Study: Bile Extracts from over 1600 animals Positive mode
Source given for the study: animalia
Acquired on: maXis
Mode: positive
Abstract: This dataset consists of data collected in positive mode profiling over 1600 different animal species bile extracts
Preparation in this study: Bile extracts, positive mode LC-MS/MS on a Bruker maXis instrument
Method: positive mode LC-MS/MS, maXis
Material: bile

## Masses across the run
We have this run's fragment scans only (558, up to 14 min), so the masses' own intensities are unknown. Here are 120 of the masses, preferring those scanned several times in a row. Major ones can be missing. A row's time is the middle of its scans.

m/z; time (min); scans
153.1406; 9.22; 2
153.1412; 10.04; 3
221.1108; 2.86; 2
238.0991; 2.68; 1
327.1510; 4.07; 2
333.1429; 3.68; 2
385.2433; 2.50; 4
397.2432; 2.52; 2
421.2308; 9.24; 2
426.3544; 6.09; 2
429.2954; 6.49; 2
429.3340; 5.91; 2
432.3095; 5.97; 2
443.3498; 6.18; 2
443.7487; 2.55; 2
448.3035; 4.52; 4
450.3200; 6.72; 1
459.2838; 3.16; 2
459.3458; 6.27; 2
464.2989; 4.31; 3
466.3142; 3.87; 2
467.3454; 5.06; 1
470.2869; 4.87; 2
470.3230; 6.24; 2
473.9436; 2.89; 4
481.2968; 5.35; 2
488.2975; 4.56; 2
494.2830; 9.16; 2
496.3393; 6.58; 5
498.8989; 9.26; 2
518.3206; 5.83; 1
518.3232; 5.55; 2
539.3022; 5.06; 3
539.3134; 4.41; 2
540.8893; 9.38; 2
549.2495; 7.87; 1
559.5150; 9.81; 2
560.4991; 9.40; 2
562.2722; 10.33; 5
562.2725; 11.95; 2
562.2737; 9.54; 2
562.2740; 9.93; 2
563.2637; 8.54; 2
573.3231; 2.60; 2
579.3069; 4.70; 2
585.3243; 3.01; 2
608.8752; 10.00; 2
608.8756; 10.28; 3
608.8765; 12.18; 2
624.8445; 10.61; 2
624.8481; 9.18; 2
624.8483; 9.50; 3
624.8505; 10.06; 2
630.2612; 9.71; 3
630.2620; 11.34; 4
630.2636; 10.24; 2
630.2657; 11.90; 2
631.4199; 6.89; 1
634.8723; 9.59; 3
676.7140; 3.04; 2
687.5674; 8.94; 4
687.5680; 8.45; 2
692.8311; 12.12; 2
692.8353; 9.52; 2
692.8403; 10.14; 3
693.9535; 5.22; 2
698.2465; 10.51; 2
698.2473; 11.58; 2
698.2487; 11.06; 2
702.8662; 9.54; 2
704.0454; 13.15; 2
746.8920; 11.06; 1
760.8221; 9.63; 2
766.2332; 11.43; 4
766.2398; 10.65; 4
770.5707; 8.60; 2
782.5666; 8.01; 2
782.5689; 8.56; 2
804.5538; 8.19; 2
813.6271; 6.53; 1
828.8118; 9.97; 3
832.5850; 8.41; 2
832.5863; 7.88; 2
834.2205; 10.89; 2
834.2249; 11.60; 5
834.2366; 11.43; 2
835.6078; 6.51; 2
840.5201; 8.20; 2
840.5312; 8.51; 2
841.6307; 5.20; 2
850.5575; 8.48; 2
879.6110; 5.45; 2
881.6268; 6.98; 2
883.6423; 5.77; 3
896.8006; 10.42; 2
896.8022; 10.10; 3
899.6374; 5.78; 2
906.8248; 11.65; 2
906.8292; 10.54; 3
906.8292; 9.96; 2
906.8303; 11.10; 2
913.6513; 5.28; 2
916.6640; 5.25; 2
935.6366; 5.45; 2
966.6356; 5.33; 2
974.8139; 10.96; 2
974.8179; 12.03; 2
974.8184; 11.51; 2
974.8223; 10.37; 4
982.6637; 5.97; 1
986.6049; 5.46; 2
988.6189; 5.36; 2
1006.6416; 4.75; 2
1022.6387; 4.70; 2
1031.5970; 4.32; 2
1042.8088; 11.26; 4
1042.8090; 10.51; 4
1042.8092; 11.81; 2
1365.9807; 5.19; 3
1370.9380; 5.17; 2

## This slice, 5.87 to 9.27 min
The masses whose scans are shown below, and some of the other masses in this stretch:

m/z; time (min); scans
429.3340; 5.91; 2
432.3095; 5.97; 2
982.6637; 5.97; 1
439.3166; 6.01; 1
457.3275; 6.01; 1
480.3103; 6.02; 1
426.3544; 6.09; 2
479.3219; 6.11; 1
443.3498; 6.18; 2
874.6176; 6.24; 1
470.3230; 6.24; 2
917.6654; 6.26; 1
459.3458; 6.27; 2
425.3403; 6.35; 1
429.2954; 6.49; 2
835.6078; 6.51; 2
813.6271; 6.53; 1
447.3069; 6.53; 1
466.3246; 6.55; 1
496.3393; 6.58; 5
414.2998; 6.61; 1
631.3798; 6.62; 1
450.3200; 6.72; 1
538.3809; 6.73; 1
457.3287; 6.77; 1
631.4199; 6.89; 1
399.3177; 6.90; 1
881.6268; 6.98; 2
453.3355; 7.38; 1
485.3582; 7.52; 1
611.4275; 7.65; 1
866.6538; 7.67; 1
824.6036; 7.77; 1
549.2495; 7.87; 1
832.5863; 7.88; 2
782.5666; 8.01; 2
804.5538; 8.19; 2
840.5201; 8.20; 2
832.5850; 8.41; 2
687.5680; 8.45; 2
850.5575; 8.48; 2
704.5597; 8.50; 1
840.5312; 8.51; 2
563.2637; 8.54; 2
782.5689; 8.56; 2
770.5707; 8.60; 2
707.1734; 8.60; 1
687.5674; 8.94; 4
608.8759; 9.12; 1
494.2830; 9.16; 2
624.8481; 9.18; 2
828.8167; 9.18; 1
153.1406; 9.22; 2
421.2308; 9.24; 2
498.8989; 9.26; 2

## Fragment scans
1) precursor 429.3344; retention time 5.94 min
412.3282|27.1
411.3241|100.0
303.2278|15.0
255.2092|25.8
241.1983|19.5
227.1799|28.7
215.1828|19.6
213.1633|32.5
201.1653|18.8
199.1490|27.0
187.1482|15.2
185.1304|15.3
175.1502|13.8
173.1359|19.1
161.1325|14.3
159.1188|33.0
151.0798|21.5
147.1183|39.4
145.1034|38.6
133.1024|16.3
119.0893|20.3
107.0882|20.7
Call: [M+H-2H2O]+ of C28H48O5; a weak lead is CC(CCCC(C)C1CCC2C3C(O)CC4CC(O)CCC4(C)C3CC(O)C12C)CC(=O)O or something close to it. Likely class: Steroids and steroid derivatives.
Peak formulas, by exact mass: 133.1024 C10H13+; 147.1183 C11H15+; 159.1188 C12H15+; 161.1325 C12H17+; 175.1502 C13H19+; 187.1482 C14H19+; 199.1490 C15H19+; 201.1653 C15H21+; 213.1633 C16H21+; 227.1799 C17H23+; 241.1983 C18H25+ (C10H20O3 lost); 411.3241 C28H43O2+ (H2O lost)

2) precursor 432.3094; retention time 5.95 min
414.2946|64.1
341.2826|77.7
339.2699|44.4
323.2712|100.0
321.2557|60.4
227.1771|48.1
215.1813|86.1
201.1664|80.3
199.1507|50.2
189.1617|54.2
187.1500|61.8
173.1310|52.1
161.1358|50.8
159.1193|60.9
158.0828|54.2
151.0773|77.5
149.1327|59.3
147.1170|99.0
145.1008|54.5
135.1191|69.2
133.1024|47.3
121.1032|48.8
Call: The ion is C26H42NO4+. Likely class: Steroids and steroid derivatives.
Peak formulas, by exact mass: 133.1024 C10H13+; 145.1008 C11H13+; 147.1170 C11H15+; 149.1327 C11H17+; 151.0773 C9H11O2+; 158.0828 C7H12NO3+; 187.1500 C14H19+; 199.1507 C15H19+; 201.1664 C15H21+; 215.1813 C16H23+; 339.2699 C24H35O+ (C2H7NO3 lost); 341.2826 C24H37O+ (C2H5NO3 lost)

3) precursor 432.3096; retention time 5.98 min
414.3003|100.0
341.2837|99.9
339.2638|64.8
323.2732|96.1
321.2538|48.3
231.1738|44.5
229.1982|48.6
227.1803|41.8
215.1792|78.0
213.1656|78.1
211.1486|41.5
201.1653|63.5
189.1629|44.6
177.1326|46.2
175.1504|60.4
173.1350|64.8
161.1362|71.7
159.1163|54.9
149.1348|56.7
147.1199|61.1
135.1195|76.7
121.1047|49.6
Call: The ion is C26H42NO4+.
Peak formulas, by exact mass: 159.1163 C12H15+; 175.1504 C13H19+; 189.1629 C14H21+; 201.1653 C15H21+; 211.1486 C16H19+; 213.1656 C16H21+; 215.1792 C16H23+; 227.1803 C17H23+; 231.1738 C16H23O+; 323.2732 C24H35+ (C2H7NO4 lost); 341.2837 C24H37O+ (C2H5NO3 lost); 414.3003 C26H40NO3+ (H2O lost)

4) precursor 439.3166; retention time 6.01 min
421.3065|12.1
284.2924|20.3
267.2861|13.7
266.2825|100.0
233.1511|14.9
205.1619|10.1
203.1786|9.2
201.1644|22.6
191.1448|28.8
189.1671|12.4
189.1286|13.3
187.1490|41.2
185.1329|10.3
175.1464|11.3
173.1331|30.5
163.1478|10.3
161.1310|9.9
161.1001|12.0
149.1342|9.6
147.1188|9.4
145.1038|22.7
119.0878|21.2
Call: Best ion formula, uncertain: C29H43O3+. This scan alone may not settle the call.

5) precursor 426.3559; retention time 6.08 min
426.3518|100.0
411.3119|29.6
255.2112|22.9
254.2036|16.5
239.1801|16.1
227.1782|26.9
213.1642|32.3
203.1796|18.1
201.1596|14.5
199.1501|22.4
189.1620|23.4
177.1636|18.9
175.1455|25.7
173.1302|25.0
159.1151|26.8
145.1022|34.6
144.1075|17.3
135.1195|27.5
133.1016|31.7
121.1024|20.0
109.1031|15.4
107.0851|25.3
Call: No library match. Formula: undetermined. Small ions: 145.1022 C11H13+, 133.1016 C10H13+, 121.1024 C9H13+, 109.1031 C8H13+.

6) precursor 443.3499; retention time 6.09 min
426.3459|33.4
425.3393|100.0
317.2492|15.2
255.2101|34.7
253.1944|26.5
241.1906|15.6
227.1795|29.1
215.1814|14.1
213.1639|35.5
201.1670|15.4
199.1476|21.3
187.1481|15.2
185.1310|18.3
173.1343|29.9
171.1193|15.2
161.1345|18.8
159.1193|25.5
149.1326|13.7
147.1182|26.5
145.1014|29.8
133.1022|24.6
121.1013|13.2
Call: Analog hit: a known compound | COC(=O)C(CO)CCCC(C)C1CCC2C3C(O)CC4CC(O)CCC4(C)C3CC(O)C12C | [M+H-2H2O]+ | delta -1.9793 | +CH2 -O. Ion formula C29H47O3+. Treat the relationship as a lead only.
Peak formulas, by exact mass: 121.1013 C9H13+; 133.1022 C10H13+; 145.1014 C11H13+; 147.1182 C11H15+; 161.1345 C12H17+; 173.1343 C13H17+; 187.1481 C14H19+; 199.1476 C15H19+; 213.1639 C16H21+; 215.1814 C16H23+; 227.1795 C17H23+; 253.1944 C19H25+ (C10H22O3 lost); 255.2101 C19H27+ (C10H20O3 lost); 317.2492 C21H33O2+ (C8H14O lost); 425.3393 C29H45O2+ (H2O lost)

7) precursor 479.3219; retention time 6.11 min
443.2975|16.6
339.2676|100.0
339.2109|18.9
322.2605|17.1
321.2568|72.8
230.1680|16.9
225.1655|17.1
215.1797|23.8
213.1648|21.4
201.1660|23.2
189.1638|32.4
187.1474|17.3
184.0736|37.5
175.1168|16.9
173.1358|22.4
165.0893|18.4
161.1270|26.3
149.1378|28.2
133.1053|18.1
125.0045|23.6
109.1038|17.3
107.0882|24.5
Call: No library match. Formula: undetermined.

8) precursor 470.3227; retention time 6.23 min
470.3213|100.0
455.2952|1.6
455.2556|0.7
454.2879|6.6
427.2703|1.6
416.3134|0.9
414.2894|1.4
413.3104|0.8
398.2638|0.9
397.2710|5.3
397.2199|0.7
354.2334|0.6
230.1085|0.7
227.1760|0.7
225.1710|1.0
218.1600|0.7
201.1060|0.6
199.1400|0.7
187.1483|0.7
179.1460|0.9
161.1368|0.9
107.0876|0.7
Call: The ion is C27H45NNaO4+. Another ion of the same compound would help confirm this.

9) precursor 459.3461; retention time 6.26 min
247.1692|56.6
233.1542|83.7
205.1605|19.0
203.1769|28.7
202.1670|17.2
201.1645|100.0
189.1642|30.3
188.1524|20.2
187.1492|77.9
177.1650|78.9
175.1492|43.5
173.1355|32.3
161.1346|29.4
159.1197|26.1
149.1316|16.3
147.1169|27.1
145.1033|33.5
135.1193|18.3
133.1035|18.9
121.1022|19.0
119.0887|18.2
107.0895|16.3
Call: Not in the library, but it fragments like ilexgeninA (CC1CCC2(C(=O)O)CCC3(C)C(=CCC4C5(C)CCC(O)C(C)(C(=O)O)C5CCC43C)C2C1(C)O) offset by -43.9898 = -CO2. So [M+H]+ of C29H46O4. The link is tentative.
Peak formulas, by exact mass: 121.1022 C9H13+; 147.1169 C11H15+; 149.1316 C11H17+; 161.1346 C12H17+; 175.1492 C13H19+; 177.1650 C13H21+; 187.1492 C14H19+; 189.1642 C14H21+; 201.1645 C15H21+; 247.1692 C16H23O2+

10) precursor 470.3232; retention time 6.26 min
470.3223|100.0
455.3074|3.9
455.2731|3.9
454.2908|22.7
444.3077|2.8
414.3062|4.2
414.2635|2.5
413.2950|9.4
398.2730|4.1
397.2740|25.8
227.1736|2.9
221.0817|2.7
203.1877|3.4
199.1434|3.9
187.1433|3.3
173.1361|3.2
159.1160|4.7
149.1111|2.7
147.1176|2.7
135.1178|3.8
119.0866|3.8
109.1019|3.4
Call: [M+Na]+ of C27H45NO4; a weak lead is alaninolithocholic acid, CC(NC(=O)CCC(C)C1CCC2C3CCC4CC(O)CCC4(C)C3CCC12C)C(=O)O or something close to it. Likely class: Steroids and steroid derivatives. Another ion of the same compound would help confirm this.
Peak formulas, by exact mass: 109.1019 C8H13+; 119.0866 C9H11+; 135.1178 C10H15+; 147.1176 C11H15+; 221.0817 C12H13O4+; 414.2635 C23H37NNaO4+ (C4H8 lost); 444.3077 C25H43NNaO4+ (C2H2 lost); 454.2908 C26H41NNaO4+ (CH4 lost); 470.3223 C27H45NNaO4+ (precursor)

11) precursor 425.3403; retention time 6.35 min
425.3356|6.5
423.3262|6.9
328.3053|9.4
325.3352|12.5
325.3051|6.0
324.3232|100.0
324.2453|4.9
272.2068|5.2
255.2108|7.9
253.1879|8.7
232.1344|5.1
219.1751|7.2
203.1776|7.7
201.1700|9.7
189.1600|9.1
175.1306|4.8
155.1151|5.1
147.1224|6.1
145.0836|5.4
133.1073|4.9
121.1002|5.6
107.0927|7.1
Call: Best ion formula, uncertain: C29H45O2+. This scan alone may not settle the call. Much of the strong signal is not assigned to this ion.

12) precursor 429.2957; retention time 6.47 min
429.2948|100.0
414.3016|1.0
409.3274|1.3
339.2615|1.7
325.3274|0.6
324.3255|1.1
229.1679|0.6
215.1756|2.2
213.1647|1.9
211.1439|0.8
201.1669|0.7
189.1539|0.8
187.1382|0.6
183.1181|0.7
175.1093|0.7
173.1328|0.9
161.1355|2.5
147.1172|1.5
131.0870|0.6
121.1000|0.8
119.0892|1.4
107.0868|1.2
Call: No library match. Formula: undetermined. Small ions: 131.0870 C10H11+, 107.0868 C8H11+.

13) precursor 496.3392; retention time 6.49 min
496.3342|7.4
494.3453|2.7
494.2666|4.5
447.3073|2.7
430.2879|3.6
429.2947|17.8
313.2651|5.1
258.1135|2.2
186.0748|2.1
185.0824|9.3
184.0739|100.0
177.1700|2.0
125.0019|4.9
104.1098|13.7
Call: The ion is C24H51NO7P+. Likely class: Glycerophospholipids.
Peak formulas, by exact mass: 184.0739 C5H15NO4P+; 185.0824 C9H13O4+

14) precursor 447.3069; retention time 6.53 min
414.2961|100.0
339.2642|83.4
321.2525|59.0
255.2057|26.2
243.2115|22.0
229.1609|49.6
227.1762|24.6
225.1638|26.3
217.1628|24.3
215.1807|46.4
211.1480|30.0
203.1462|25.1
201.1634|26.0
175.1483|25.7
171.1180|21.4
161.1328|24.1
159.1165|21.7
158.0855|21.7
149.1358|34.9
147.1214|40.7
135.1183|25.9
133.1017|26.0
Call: Best ion formula, uncertain: C27H43O5+. Another ion of the same compound would help confirm this. Much of the strong signal is not assigned to this ion.

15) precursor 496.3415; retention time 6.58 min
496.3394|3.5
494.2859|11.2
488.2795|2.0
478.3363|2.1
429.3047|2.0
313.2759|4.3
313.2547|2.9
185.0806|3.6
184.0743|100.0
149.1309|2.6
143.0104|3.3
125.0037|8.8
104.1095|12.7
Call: The ion is C24H51NO7P+. Likely class: Glycerophospholipids.
Peak formulas, by exact mass: 184.0743 C5H15NO4P+; 313.2759 C19H37O3+ (C5H14NO4P lost); 496.3394 C24H51NO7P+ (precursor)

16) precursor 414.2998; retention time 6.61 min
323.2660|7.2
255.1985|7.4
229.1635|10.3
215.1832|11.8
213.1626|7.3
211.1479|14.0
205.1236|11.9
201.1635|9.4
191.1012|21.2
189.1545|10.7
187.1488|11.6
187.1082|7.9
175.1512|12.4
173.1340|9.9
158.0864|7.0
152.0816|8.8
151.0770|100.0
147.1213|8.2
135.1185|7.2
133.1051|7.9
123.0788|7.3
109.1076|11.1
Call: The ion is C26H40NO3+. This scan alone may not settle the call.
Peak formulas, by exact mass: 135.1185 C10H15+; 151.0770 C9H11O2+; 173.1340 C13H17+; 187.1488 C14H19+; 201.1635 C15H21+; 205.1236 C13H17O2+; 211.1479 C16H19+; 213.1626 C16H21+

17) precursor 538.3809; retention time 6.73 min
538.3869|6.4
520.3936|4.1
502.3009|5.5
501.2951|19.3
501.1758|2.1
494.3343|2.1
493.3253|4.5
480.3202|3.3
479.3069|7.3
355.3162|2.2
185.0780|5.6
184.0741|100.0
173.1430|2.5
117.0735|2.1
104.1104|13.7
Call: Probably LPC 19:0, C27H56NO7P, as [M+H]+. This scan alone may not settle the call.
Peak formulas, by exact mass: 184.0741 C5H15NO4P+; 538.3869 C27H57NO7P+ (precursor)

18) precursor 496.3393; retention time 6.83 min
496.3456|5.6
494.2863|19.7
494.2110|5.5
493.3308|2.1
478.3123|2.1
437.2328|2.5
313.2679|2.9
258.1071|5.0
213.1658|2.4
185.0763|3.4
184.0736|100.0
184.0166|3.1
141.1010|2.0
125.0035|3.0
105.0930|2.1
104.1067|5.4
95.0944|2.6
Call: Lipid: LPC 16:0 (C24H50NO7P, [M+H]+).
Peak formulas, by exact mass: 104.1067 C5H14NO+; 184.0736 C5H15NO4P+; 496.3456 C24H51NO7P+ (precursor)

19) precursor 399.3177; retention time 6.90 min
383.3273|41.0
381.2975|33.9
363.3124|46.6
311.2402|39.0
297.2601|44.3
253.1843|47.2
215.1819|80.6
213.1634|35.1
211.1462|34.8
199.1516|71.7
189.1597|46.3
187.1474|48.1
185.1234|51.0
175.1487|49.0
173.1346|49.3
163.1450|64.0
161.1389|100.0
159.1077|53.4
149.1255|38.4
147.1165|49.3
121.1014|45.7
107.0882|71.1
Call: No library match. Formula: undetermined. Small ions: 161.1389 C6H17N4O+.

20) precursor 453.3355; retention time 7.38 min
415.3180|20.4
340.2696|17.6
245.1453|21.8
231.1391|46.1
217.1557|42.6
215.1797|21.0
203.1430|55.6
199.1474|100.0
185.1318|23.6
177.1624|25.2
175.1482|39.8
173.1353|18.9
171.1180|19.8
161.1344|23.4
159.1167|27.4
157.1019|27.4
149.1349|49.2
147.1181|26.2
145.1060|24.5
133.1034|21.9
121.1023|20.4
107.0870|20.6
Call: Best ion formula, uncertain: C30H45O3+.
Peak formulas, by exact mass: 107.0870 C8H11+; 121.1023 C9H13+; 147.1181 C11H15+; 157.1019 C12H13+; 159.1167 C12H15+; 161.1344 C12H17+; 171.1180 C13H15+; 175.1482 C13H19+; 185.1318 C14H17+; 199.1474 C15H19+; 203.1430 C14H19O+; 215.1797 C16H23+; 231.1391 C15H19O2+

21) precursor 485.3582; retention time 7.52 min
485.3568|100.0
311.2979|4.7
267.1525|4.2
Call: Best ion formula, uncertain: C29H50NaO4+. Another ion of the same compound would help confirm this.
Peak formulas, by exact mass: 311.2979 C20H39O2+ (C9H11NaO2 lost); 485.3568 C29H50NaO4+ (precursor)

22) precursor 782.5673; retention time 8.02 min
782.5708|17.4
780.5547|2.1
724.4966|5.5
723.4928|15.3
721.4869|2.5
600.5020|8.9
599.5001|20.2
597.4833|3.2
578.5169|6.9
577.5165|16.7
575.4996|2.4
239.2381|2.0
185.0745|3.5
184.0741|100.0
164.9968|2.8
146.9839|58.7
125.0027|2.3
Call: The ion is C42H82NNaO8P+. Likely class: Glycerophospholipids.
Peak formulas, by exact mass: 146.9839 C4H4O4P+; 723.4928 C39H73NaO8P+ (C3H9N lost); 782.5708 C42H82NNaO8P+ (precursor)

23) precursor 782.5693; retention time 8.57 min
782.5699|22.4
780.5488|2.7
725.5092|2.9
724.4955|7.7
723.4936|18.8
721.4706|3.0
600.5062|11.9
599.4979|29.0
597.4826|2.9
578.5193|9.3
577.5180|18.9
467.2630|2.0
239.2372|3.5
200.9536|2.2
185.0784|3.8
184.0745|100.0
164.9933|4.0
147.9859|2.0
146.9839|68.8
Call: The ion is C42H82NNaO8P+. Likely class: Glycerophospholipids.
Peak formulas, by exact mass: 164.9933 C2H7NaO5P+; 723.4936 C39H73NaO8P+ (C3H9N lost); 782.5699 C42H82NNaO8P+ (precursor)

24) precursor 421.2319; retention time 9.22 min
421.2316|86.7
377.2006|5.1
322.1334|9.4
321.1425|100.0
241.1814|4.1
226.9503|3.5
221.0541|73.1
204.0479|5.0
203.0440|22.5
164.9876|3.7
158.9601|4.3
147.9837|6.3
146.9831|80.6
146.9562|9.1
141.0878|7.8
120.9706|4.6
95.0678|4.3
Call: Likely formula C18H39O7P ([M+Na]+, ion C18H39NaO7P+). Likely class: Organic phosphoric acids and derivatives.
Peak formulas, by exact mass: 141.0878 C6H14NaO2+; 146.9831 C2H5NaO4P+; 203.0440 C6H13NaO4P+; 241.1814 C14H25O3+; 321.1425 C12H27NaO6P+ (C6H12O lost); 421.2316 C18H39NaO7P+ (precursor)
Ranked candidates for C18H39O7P [M+Na]+: Tri(butoxyethyl)phosphate, CCCCOCCOP(=O)(OCCOCCCC)OCCOCCCC (0.17); none of these (0.83)

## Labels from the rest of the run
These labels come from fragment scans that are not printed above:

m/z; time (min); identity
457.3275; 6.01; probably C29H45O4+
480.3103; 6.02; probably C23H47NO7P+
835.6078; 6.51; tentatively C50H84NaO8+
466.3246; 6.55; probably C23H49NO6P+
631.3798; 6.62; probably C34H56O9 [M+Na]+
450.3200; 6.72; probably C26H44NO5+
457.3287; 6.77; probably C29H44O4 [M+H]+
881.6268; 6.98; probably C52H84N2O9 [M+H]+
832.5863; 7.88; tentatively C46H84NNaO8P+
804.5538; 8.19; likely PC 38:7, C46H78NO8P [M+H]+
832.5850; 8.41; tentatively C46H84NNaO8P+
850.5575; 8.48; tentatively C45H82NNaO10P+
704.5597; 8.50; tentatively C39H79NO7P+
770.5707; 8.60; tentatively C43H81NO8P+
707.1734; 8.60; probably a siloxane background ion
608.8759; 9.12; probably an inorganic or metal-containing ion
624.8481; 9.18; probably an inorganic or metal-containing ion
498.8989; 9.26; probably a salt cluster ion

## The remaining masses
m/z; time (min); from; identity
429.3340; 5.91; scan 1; tentatively CC(CCCC(C)C1CCC2C3C(O)CC4CC(O)CCC4(C)C3CC(O)C12C)CC(=O)O or an isomer, C28H48O5 [M+H-2H2O]+
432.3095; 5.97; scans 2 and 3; C26H42NO4+
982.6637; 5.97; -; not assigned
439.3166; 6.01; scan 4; tentatively C29H43O3+
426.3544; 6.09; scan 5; not assigned
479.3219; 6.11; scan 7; not assigned
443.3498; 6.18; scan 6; C29H47O3+
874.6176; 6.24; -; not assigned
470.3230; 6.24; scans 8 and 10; tentatively alaninolithocholic acid or an isomer, C27H45NO4 [M+Na]+
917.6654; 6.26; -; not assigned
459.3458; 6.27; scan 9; probably C29H46O4 [M+H]+
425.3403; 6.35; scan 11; tentatively C29H45O2+ (the spectrum may be mixed)
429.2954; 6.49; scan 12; not assigned
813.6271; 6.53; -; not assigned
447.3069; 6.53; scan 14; tentatively C27H43O5+ (the spectrum may be mixed)
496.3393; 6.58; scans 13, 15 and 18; LPC 16:0, C24H50NO7P [M+H]+
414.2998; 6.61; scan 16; probably C26H40NO3+
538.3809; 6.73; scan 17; likely LPC 19:0, C27H56NO7P [M+H]+
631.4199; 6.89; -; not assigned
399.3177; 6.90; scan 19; not assigned
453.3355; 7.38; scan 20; tentatively C30H45O3+
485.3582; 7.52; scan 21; tentatively C29H50NaO4+
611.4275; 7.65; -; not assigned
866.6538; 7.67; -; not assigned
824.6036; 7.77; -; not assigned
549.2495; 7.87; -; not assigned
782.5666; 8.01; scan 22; C42H82NNaO8P+
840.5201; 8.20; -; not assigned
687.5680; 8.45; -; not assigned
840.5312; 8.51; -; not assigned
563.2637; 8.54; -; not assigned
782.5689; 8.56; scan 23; C42H82NNaO8P+
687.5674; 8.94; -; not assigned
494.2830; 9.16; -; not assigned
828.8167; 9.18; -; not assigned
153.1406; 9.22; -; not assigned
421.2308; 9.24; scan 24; probably C18H39O7P [M+Na]+